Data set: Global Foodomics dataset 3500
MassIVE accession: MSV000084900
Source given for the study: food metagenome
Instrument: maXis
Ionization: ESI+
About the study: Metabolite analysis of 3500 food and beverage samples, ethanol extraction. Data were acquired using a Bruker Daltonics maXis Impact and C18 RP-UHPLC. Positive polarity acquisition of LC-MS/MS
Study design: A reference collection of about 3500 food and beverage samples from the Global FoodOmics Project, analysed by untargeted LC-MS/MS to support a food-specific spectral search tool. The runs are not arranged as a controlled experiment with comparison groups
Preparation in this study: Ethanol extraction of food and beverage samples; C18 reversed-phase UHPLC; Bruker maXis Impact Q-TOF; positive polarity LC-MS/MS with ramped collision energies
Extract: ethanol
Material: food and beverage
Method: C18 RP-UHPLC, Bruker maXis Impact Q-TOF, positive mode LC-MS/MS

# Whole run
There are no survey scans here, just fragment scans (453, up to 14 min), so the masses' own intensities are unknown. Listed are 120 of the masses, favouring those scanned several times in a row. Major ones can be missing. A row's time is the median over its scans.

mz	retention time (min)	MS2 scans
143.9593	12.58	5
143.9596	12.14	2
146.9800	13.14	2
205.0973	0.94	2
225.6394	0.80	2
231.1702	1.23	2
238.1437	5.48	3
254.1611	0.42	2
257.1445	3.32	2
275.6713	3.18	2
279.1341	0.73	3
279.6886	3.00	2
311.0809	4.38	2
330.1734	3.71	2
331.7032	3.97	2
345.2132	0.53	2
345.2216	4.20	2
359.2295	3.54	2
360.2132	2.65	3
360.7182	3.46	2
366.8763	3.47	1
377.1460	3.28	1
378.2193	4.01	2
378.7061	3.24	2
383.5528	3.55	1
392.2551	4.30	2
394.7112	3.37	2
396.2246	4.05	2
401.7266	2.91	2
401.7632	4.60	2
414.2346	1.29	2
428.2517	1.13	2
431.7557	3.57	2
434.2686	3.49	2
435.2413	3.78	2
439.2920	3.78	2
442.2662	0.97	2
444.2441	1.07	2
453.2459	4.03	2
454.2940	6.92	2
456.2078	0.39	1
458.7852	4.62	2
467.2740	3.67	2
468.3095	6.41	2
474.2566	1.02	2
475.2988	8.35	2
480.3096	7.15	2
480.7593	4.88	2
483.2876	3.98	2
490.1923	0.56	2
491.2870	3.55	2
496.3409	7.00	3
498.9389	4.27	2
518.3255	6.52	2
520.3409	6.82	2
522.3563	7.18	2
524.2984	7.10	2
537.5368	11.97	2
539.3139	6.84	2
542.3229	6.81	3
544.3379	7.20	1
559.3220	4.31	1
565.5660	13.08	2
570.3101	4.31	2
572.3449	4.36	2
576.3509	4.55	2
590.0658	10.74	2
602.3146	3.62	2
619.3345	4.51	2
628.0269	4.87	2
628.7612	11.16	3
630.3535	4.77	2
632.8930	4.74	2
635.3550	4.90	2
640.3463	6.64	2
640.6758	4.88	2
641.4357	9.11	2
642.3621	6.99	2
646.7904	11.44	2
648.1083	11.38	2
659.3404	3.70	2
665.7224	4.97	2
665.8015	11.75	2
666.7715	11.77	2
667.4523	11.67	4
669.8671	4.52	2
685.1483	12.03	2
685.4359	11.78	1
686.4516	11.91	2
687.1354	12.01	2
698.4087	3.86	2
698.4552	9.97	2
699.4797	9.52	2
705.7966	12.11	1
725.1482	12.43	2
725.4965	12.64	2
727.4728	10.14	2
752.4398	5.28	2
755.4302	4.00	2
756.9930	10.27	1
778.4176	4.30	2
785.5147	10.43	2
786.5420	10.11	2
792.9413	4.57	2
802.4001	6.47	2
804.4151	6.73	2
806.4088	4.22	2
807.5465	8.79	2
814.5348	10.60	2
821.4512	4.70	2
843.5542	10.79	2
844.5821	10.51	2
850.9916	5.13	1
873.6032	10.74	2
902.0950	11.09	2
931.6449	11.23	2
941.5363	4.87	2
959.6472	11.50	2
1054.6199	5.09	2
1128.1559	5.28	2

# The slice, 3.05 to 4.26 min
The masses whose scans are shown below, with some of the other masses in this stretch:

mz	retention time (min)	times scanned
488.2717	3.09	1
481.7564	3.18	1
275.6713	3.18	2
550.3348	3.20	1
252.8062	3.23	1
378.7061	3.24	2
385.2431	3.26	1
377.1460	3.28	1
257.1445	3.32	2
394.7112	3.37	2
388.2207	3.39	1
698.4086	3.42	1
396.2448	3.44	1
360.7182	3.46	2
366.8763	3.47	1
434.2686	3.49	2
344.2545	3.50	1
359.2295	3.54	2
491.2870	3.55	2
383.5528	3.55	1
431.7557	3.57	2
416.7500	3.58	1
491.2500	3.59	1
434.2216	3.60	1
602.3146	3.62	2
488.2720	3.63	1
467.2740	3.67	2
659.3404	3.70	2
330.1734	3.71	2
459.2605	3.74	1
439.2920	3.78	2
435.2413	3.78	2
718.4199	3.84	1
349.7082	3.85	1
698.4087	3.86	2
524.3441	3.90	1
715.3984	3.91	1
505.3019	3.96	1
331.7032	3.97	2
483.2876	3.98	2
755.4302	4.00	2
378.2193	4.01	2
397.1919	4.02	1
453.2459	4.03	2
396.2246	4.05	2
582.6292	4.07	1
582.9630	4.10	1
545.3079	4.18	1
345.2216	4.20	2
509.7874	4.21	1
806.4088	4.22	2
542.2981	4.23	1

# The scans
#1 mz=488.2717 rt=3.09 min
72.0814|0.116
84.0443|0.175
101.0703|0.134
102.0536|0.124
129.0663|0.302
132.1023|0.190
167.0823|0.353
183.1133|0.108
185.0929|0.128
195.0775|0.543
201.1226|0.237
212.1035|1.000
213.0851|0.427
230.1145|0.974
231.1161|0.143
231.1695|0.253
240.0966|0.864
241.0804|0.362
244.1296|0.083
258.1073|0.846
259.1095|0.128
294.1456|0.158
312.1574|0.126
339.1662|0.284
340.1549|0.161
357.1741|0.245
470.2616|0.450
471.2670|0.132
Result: Likely formula C21H37N5O8 ([M+H]+, ion C21H38N5O8+). Estimated probability 0.98.
Peak formulas, by exact mass: 72.0814 = C4H10N+; 84.0443 = C4H6NO+; 101.0703 = C4H9N2O+; 129.0663 = C5H9N2O2+; 132.1023 = C6H14NO2+; 167.0823 = C8H11N2O2+; 183.1133 = C9H15N2O2+; 185.0929 = C8H13N2O3+; 195.0775 = C9H11N2O3+; 212.1035 = C9H14N3O3+; 230.1145 = C9H16N3O4+; 244.1296 = C10H18N3O4+; 258.1073 = C10H16N3O5+; 294.1456 = C14H20N3O4+; 339.1662 = C15H23N4O5+; 470.2616 = C21H36N5O7+
Ranked candidates for C21H37N5O8 [M+H]+: 0.08 CC(C)CC(NC(=O)C(NC(=O)C(CCC(=O)O)NC(=O)C(N)CCC(N)=O)C(C)C)C(=O)O (in silico); 0.05 CCC(C)C(NC(=O)C(NC(=O)C(CCC(=O)O)NC(=O)C(N)CCC(N)=O)C(C)C)C(=O)O (in silico); 0.87 not listed

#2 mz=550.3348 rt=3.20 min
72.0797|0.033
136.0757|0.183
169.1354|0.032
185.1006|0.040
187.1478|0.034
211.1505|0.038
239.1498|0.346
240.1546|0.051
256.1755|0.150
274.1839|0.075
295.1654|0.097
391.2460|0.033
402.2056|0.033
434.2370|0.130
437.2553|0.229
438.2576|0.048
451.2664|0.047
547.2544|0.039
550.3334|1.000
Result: Likely formula C26H43N7O6 ([M+H]+, ion C26H44N7O6+). Estimated probability 0.97. Class: Polypeptides.
Peak formulas, by exact mass: 136.0757 = C8H10NO+; 187.1478 = C14H19+; 391.2460 = C19H31N6O3+; 437.2553 = C25H33N4O3+; 451.2664 = C21H35N6O5+; 550.3334 = precursor
Ranked candidates for C26H43N7O6 [M+H]+: 0.25 CC(C)CC(NC(=O)C(Cc1ccc(O)cc1)NC(=O)C(CCCN=C(N)N)NC(=O)C(N)C(C)C)C(=O)O; 0.09 CCC(C)C(NC(=O)C(Cc1ccc(O)cc1)NC(=O)C(CCCNC(=N)N)NC(=O)C(N)C(C)C)C(=O)O (in silico); 0.66 not listed

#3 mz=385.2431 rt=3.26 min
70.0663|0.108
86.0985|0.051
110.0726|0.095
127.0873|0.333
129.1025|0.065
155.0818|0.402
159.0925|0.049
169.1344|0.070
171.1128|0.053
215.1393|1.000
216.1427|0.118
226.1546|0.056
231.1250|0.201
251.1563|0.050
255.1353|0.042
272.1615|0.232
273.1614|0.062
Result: Likely formula C18H32N4O5 ([M+H]+, ion C18H33N4O5+). Estimated probability 0.94. Class: Polypeptides.
Peak formulas, by exact mass: 127.0873 = C6H11N2O+; 129.1025 = C6H13N2O+; 155.0818 = C7H11N2O2+; 159.0925 = C10H11N2+; 169.1344 = C9H17N2O+; 171.1128 = C8H15N2O2+; 215.1393 = C10H19N2O3+; 226.1546 = C11H20N3O2+; 255.1353 = C12H19N2O4+; 272.1615 = C12H22N3O4+; 273.1614 = C16H21N2O2+
Ranked candidates for C18H32N4O5 [M+H]+: 0.11 CCC(C)C(N)C(=O)NCC(=O)N1CCCC1C(=O)NC(C(=O)O)C(C)C (in silico); 0.11 CC(C)CC(N)C(=O)NCC(=O)N1CCCC1C(=O)NC(C(=O)O)C(C)C (in silico); 0.78 not listed

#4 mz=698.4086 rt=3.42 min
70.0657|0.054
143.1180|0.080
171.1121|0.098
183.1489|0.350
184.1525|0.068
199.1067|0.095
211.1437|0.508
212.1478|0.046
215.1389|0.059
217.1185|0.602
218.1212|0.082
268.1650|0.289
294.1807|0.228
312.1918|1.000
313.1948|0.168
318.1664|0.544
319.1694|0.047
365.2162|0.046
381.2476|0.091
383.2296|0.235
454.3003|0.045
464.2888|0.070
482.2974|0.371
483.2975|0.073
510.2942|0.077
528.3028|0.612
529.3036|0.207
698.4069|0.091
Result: Likely formula C32H55N7O10 ([M+H]+, ion C32H56N7O10+). Estimated probability 0.99. Class: Polypeptides.
Peak formulas, by exact mass: 70.0657 = C4H8N+; 143.1180 = C7H15N2O+; 171.1121 = C8H15N2O2+; 183.1489 = C10H19N2O+; 211.1437 = C11H19N2O2+; 215.1389 = C10H19N2O3+; 217.1185 = C9H17N2O4+; 268.1650 = C13H22N3O3+; 294.1807 = C15H24N3O3+; 464.2888 = C23H38N5O5+; 483.2975 = C26H43O8+; 528.3028 = C24H42N5O8+; 698.4069 = precursor

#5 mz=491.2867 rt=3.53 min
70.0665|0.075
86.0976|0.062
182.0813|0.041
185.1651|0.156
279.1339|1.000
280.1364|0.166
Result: Likely formula C25H38N4O6 ([M+H]+, ion C25H39N4O6+). Estimated probability 1.00.
Peak formulas, by exact mass: 182.0813 = C9H12NO3+; 185.1651 = C10H21N2O+; 279.1339 = C14H19N2O4+
Ranked candidates for C25H38N4O6 [M+H]+: 0.05 CCC(C)C(NC(=O)C(N)C(C)C)C(=O)N1CCCC1C(=O)NC(Cc1ccc(O)cc1)C(=O)O (in silico); 0.03 CC(C)CC(N)C(=O)NC(C(=O)N1CCCC1C(=O)NC(Cc1ccc(O)cc1)C(=O)O)C(C)C (in silico); 0.03 CCC(C)C(N)C(=O)NC(C(=O)N1CCCC1C(=O)NC(Cc1ccc(O)cc1)C(=O)O)C(C)C (in silico); 0.03 CC(C)CC(NC(=O)C(N)C(C)C)C(=O)N1CCCC1C(=O)NC(Cc1ccc(O)cc1)C(=O)O (in silico); 0.86 not listed

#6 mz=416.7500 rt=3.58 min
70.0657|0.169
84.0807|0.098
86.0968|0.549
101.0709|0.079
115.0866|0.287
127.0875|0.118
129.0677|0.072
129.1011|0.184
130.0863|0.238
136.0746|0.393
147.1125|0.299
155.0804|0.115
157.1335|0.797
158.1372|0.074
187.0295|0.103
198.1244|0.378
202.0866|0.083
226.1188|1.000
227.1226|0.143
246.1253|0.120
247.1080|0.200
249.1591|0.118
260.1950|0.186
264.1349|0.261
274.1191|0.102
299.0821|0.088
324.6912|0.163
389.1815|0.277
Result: Small ions: 147.1125 C6H15N2O2+, 127.0875 C6H11N2O+, 115.0866 C5H11N2O+, 101.0709 C4H9N2O+, 86.0968 C5H12N+, 84.0807 C5H10N+, 70.0657 C4H8N+.

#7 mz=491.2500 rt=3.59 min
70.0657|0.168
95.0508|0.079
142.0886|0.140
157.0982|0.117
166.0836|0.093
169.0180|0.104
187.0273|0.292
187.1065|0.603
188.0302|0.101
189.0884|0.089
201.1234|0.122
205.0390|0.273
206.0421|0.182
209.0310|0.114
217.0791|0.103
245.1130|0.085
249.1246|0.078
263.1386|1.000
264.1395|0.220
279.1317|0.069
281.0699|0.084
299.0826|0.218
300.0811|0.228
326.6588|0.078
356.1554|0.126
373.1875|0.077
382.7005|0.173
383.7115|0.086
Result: Tentative composition C24H35N4O7+. Estimated probability 0.56.
Peak formulas, by exact mass: 70.0657 = C4H8N+; 157.0982 = C7H13N2O2+; 201.1234 = C9H17N2O3+; 209.0310 = C7H5N4O4+; 245.1130 = C10H17N2O5+; 249.1246 = C13H17N2O3+; 263.1386 = C14H19N2O3+; 373.1875 = C19H25N4O4+
Ranked candidates for C24H34N4O7 [M+H]+: 0.08 CCC(C)C(NC(=O)C(N)CC(=O)O)C(=O)N1CCCC1C(=O)NC(Cc1ccccc1)C(=O)O; 0.04 CC(=O)NC(CO)C(=O)NC(C(=O)N1CCCC1C(=O)NC(Cc1ccccc1)C(=O)O)C(C)C (in silico); 0.88 not listed

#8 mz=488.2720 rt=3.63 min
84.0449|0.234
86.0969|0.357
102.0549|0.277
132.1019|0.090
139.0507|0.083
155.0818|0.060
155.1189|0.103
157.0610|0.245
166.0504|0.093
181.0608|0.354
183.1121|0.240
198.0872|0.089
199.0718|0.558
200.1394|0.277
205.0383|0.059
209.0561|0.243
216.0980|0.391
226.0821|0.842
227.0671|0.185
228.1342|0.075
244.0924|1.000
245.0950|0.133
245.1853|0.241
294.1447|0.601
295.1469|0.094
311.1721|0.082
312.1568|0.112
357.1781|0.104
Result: Likely formula C21H37N5O8 ([M+H]+, ion C21H38N5O8+). Estimated probability 1.00.
Peak formulas, by exact mass: 84.0449 = C4H6NO+; 86.0969 = C5H12N+; 102.0549 = C4H8NO2+; 132.1019 = C6H14NO2+; 139.0507 = C6H7N2O2+; 155.0818 = C7H11N2O2+; 155.1189 = C8H15N2O+; 157.0610 = C6H9N2O3+; 166.0504 = C8H8NO3+; 181.0608 = C8H9N2O3+; 198.0872 = C8H12N3O3+; 199.0718 = C8H11N2O4+; 200.1394 = C9H18N3O2+; 209.0561 = C9H9N2O4+; 216.0980 = C8H14N3O4+; 226.0821 = C9H12N3O4+; 227.0671 = C9H11N2O5+; 228.1342 = C10H18N3O3+; 244.0924 = C9H14N3O5+; 245.1853 = C12H25N2O3+; 294.1447 = C14H20N3O4+; 312.1568 = C14H22N3O5+; 357.1781 = C15H25N4O6+
Ranked candidates for C21H37N5O8 [M+H]+: 0.06 CC(C)CC(NC(=O)C(CC(C)C)NC(=O)C(CC(N)=O)NC(=O)C(N)CCC(=O)O)C(=O)O (in silico); 0.05 CCC(C)C(NC(=O)C(CC(N)=O)NC(=O)C(N)CCC(=O)O)C(=O)NC(CC(C)C)C(=O)O (in silico); 0.03 CCC(C)C(NC(=O)C(CC(C)C)NC(=O)C(CC(N)=O)NC(=O)C(N)CCC(=O)O)C(=O)O (in silico); 0.86 not listed

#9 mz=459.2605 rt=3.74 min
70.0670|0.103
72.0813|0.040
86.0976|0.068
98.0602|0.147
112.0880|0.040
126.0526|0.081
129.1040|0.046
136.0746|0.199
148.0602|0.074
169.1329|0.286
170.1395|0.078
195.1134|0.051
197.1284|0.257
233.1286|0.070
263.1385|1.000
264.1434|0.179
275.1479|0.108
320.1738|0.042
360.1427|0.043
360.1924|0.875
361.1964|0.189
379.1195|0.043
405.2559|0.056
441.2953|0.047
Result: Likely formula C24H34N4O5 ([M+H]+, ion C24H35N4O5+). Estimated probability 0.96. Class: Polypeptides.
Peak formulas, by exact mass: 72.0813 = C4H10N+; 98.0602 = C5H8NO+; 136.0746 = C6H8N4+•; 148.0602 = C5H10NO4+; 169.1329 = C9H17N2O+; 195.1134 = C10H15N2O2+; 197.1284 = C10H17N2O2+; 233.1286 = C13H17N2O2+; 263.1385 = C14H19N2O3+; 360.1924 = C19H26N3O4+
Ranked candidates for C24H34N4O5 [M+H]+: 0.22 CC(C)C(N)C(=O)N1CCCC1C(=O)N1CCCC1C(=O)NC(Cc1ccccc1)C(=O)O (in silico); 0.78 not listed

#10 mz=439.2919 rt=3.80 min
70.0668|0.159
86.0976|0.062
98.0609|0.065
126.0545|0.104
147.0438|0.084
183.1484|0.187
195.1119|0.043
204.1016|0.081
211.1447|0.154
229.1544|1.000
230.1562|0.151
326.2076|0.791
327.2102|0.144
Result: Likely formula C22H38N4O5 ([M+H]+, ion C22H39N4O5+). Estimated probability 0.96. Class: Polypeptides.
Peak formulas, by exact mass: 98.0609 = C5H8NO+; 126.0545 = C6H8NO2+; 147.0438 = C9H7O2+; 183.1484 = C10H19N2O+; 195.1119 = C10H15N2O2+; 204.1016 = C12H14NO2+; 211.1447 = C11H19N2O2+; 229.1544 = C11H21N2O3+; 326.2076 = C16H28N3O4+
Ranked candidates for C22H38N4O5 [M+H]+: 0.09 CC(C)CC(N)C(=O)N1CCCC1C(=O)N1CCCC1C(=O)NC(CC(C)C)C(=O)O; 0.07 CCC(C)C(N)C(=O)N1CCCC1C(=O)N1CCCC1C(=O)NC(CC(C)C)C(=O)O (in silico); 0.04 CCC(C)C(NC(=O)C1CCCN1C(=O)C1CCCN1C(=O)C(N)CC(C)C)C(=O)O (in silico); 0.04 CCC(C)C(N)C(=O)N1CCCC1C(=O)N1CCCC1C(=O)NC(C(=O)O)C(C)CC (in silico); 0.76 not listed

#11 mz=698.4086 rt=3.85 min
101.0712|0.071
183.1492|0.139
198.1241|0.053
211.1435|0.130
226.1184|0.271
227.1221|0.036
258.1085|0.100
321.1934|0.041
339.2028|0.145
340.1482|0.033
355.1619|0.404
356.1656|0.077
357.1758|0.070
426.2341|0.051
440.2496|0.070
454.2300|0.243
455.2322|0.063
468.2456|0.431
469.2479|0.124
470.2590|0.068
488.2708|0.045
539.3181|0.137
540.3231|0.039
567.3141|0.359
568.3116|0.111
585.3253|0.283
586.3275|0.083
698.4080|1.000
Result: Likely formula C32H55N7O10 ([M+H]+, ion C32H56N7O10+). Estimated probability 0.97. Class: Carboxylic acids and derivatives.
Peak formulas, by exact mass: 101.0712 = C4H9N2O+; 183.1492 = C10H19N2O+; 198.1241 = C9H16N3O2+; 211.1435 = C11H19N2O2+; 226.1184 = C10H16N3O3+; 258.1085 = C10H16N3O5+; 321.1934 = C16H25N4O3+; 454.2300 = C20H32N5O7+; 468.2456 = C21H34N5O7+; 539.3181 = C25H43N6O7+; 585.3253 = C26H45N6O9+; 698.4080 = precursor

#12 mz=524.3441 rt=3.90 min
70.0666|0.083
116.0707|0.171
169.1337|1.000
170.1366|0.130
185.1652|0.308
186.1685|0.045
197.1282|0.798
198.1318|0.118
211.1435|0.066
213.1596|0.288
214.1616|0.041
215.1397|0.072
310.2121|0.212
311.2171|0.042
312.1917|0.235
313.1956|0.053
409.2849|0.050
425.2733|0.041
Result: Likely formula C26H45N5O6 ([M+H]+, ion C26H46N5O6+). Estimated probability 1.00.
Peak formulas, by exact mass: 116.0707 = C5H10NO2+; 169.1337 = C9H17N2O+; 185.1652 = C10H21N2O+; 197.1282 = C10H17N2O2+; 211.1435 = C11H19N2O2+; 213.1596 = C11H21N2O2+; 215.1397 = C10H19N2O3+; 310.2121 = C16H28N3O3+; 312.1917 = C15H26N3O4+
Ranked candidates for C26H45N5O6 [M+H]+: 0.45 CC(C)CC(NC(=O)C(N)C(C)C)C(=O)N1CCCC1C(=O)NC(C(=O)N1CCCC1C(=O)O)C(C)C; 0.05 CCC(C)C(NC(=O)C(N)C(C)C)C(=O)N1CCCC1C(=O)NC(C(=O)N1CCCC1C(=O)O)C(C)C (in silico); 0.50 not listed

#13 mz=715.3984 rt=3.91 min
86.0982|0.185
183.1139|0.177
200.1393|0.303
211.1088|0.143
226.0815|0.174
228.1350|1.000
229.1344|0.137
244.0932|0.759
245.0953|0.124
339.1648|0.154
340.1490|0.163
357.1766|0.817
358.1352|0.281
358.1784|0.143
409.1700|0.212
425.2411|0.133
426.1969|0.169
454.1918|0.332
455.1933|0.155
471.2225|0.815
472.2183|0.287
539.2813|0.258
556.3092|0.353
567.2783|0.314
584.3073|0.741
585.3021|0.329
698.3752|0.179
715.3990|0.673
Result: Likely formula C31H54N8O11 ([M+H]+, ion C31H55N8O11+). Estimated probability 0.98.
Peak formulas, by exact mass: 183.1139 = C9H15N2O2+; 200.1393 = C9H18N3O2+; 211.1088 = C10H15N2O3+; 228.1350 = C10H18N3O3+; 229.1344 = C14H17N2O+; 425.2411 = C20H33N4O6+; 698.3752 = C31H52N7O11+; 715.3990 = precursor

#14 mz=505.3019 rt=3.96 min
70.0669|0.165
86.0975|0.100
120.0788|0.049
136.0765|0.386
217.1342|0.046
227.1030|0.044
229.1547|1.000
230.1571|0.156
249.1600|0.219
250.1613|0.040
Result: Tentatively CCC(C)C(NC(=O)C1CCCN1C(=O)C(NC(=O)C(N)Cc1ccc(O)cc1)C(C)CC)C(=O)O or a related isomer (C26H40N4O6, [M+H]+). Estimated probability 0.53.
Peak formulas, by exact mass: 86.0975 = C5H12N+; 136.0765 = C8H10NO+; 217.1342 = C13H17N2O+; 227.1030 = C10H15N2O4+; 229.1547 = C11H21N2O3+; 249.1600 = C14H21N2O2+

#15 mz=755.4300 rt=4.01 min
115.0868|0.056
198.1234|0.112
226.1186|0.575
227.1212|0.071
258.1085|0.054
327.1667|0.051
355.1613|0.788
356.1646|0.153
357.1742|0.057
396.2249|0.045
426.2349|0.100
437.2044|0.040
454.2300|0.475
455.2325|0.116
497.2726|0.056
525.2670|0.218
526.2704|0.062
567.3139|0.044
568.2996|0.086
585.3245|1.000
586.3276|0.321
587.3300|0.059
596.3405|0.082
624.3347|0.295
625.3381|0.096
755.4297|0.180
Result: Likely formula C34H58N8O11 ([M+H]+, ion C34H59N8O11+). Estimated probability 0.91.
Peak formulas, by exact mass: 115.0868 = C5H11N2O+; 198.1234 = C9H16N3O2+; 226.1186 = C10H16N3O3+; 258.1085 = C10H16N3O5+; 624.3347 = C28H46N7O9+; 755.4297 = precursor

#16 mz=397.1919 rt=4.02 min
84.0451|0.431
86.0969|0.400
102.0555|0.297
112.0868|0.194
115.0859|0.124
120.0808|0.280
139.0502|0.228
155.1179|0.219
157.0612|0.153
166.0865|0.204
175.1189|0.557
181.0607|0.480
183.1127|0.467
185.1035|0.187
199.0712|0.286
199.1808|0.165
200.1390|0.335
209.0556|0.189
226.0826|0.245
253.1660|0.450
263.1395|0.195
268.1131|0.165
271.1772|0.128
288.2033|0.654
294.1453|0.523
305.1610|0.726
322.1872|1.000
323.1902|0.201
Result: Small ions: 139.0502 C6H7N2O2+, 120.0808 C8H10N+, 115.0859 C5H11N2O+, 112.0868 C5H10N3+, 102.0555 C4H8NO2+, 86.0969 C5H12N+, 84.0451 C4H6NO+.

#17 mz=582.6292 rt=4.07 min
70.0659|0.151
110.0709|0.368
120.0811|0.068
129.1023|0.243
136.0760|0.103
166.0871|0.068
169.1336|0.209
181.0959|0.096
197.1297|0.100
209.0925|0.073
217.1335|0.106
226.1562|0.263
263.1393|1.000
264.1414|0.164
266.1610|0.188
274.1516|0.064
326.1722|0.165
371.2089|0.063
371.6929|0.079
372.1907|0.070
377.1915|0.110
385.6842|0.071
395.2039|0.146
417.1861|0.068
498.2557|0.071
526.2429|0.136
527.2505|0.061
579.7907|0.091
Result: Small ions: 166.0871 C9H12NO2+, 136.0760 C8H10NO+, 120.0811 C8H10N+, 110.0709 C5H8N3+, 70.0659 C4H8N+.

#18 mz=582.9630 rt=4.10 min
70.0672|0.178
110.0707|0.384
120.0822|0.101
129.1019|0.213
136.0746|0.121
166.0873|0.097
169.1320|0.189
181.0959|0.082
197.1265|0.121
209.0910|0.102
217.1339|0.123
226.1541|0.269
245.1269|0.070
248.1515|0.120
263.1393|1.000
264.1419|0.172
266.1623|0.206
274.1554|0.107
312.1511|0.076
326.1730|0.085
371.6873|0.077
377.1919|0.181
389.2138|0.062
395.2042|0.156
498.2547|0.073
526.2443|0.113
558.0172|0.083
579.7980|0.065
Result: Small ions: 166.0873 C9H12NO2+, 110.0707 C5H8N3+.

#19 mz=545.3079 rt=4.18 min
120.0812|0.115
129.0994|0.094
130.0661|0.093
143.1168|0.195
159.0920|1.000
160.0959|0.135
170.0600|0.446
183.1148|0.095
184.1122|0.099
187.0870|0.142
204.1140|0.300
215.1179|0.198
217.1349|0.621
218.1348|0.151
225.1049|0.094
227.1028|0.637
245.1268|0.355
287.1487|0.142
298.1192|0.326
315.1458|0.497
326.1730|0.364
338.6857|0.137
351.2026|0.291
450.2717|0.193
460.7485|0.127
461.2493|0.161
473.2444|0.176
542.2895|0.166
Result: Likely formula C27H40N6O6 ([M+H]+, ion C27H41N6O6+). This scan alone may not settle the call. Estimated probability 0.81.
Peak formulas, by exact mass: 120.0812 = C8H10N+; 130.0661 = C9H8N+; 159.0920 = C10H11N2+; 170.0600 = C11H8NO+; 184.1122 = C13H14N+; 187.0870 = C11H11N2O+; 204.1140 = C11H14N3O+; 215.1179 = C13H15N2O+; 217.1349 = C13H17N2O+; 227.1028 = C10H15N2O4+; 287.1487 = C14H23O6+; 298.1192 = C16H16N3O3+; 315.1458 = C16H19N4O3+; 351.2026 = C17H27N4O4+; 450.2717 = C22H36N5O5+; 461.2493 = C22H33N6O5+; 473.2444 = C27H31N5O3+•
Ranked candidates for C27H40N6O6 [M+H]+: 0.10 CC(C)CC(NC(=O)C(NC(=O)C(CCC(N)=O)NC(=O)C(N)Cc1c[nH]c2ccccc12)C(C)C)C(=O)O (in silico); 0.05 CCC(C)C(NC(=O)C(NC(=O)C(CCC(N)=O)NC(=O)C(N)Cc1c[nH]c2ccccc12)C(C)C)C(=O)O (in silico); 0.85 not listed

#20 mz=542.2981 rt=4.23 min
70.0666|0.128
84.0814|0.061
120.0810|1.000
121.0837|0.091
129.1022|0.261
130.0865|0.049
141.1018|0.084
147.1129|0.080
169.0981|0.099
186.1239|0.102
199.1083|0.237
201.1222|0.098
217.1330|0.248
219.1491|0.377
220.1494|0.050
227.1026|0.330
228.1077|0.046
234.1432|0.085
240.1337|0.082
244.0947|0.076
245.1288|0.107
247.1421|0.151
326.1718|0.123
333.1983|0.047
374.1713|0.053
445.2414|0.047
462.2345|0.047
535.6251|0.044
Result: Small ions: 147.1129 C6H15N2O2+, 120.0810 C8H10N+, 84.0814 C5H10N+.

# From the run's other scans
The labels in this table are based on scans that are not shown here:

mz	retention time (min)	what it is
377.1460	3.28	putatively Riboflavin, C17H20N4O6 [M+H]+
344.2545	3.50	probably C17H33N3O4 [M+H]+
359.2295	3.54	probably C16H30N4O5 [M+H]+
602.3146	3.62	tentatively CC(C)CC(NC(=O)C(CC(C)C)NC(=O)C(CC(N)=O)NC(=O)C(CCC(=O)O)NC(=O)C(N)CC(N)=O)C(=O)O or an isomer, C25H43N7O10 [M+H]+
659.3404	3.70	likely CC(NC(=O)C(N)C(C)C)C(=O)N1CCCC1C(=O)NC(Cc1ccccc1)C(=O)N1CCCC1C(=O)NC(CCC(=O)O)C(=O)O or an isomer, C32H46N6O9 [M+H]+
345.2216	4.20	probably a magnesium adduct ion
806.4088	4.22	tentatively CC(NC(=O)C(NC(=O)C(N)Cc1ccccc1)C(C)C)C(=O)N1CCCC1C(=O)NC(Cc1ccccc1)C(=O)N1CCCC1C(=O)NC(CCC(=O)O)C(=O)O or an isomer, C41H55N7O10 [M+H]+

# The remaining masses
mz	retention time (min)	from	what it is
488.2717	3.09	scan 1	probably C21H37N5O8 [M+H]+
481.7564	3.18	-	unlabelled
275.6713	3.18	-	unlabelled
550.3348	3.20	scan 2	probably C26H43N7O6 [M+H]+
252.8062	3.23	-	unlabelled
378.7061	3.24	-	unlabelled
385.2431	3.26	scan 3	probably C18H32N4O5 [M+H]+
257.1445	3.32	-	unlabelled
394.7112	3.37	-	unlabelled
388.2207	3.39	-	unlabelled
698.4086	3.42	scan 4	probably C32H55N7O10 [M+H]+
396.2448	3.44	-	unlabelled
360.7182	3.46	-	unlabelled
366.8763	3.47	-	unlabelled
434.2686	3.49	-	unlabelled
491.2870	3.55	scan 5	probably C25H38N4O6 [M+H]+
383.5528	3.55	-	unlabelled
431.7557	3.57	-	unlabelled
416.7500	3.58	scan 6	unlabelled
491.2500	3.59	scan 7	tentatively C24H35N4O7+
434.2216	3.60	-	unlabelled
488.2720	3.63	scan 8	probably C21H37N5O8 [M+H]+
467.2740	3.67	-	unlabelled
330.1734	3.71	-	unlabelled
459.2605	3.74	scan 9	probably C24H34N4O5 [M+H]+
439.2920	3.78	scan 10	probably C22H38N4O5 [M+H]+
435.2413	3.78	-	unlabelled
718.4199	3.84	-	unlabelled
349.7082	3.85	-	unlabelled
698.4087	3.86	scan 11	probably C32H55N7O10 [M+H]+
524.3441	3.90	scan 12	probably C26H45N5O6 [M+H]+
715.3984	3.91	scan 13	probably C31H54N8O11 [M+H]+
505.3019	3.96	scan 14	tentatively CCC(C)C(NC(=O)C1CCCN1C(=O)C(NC(=O)C(N)Cc1ccc(O)cc1)C(C)CC)C(=O)O or an isomer, C26H40N4O6 [M+H]+
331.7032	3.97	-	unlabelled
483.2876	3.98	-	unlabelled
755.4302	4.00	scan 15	probably C34H58N8O11 [M+H]+
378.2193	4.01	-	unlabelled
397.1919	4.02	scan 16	unlabelled
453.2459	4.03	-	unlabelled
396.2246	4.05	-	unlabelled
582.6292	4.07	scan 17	unlabelled
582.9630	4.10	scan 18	unlabelled
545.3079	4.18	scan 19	probably C27H40N6O6 [M+H]+
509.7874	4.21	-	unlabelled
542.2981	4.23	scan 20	unlabelled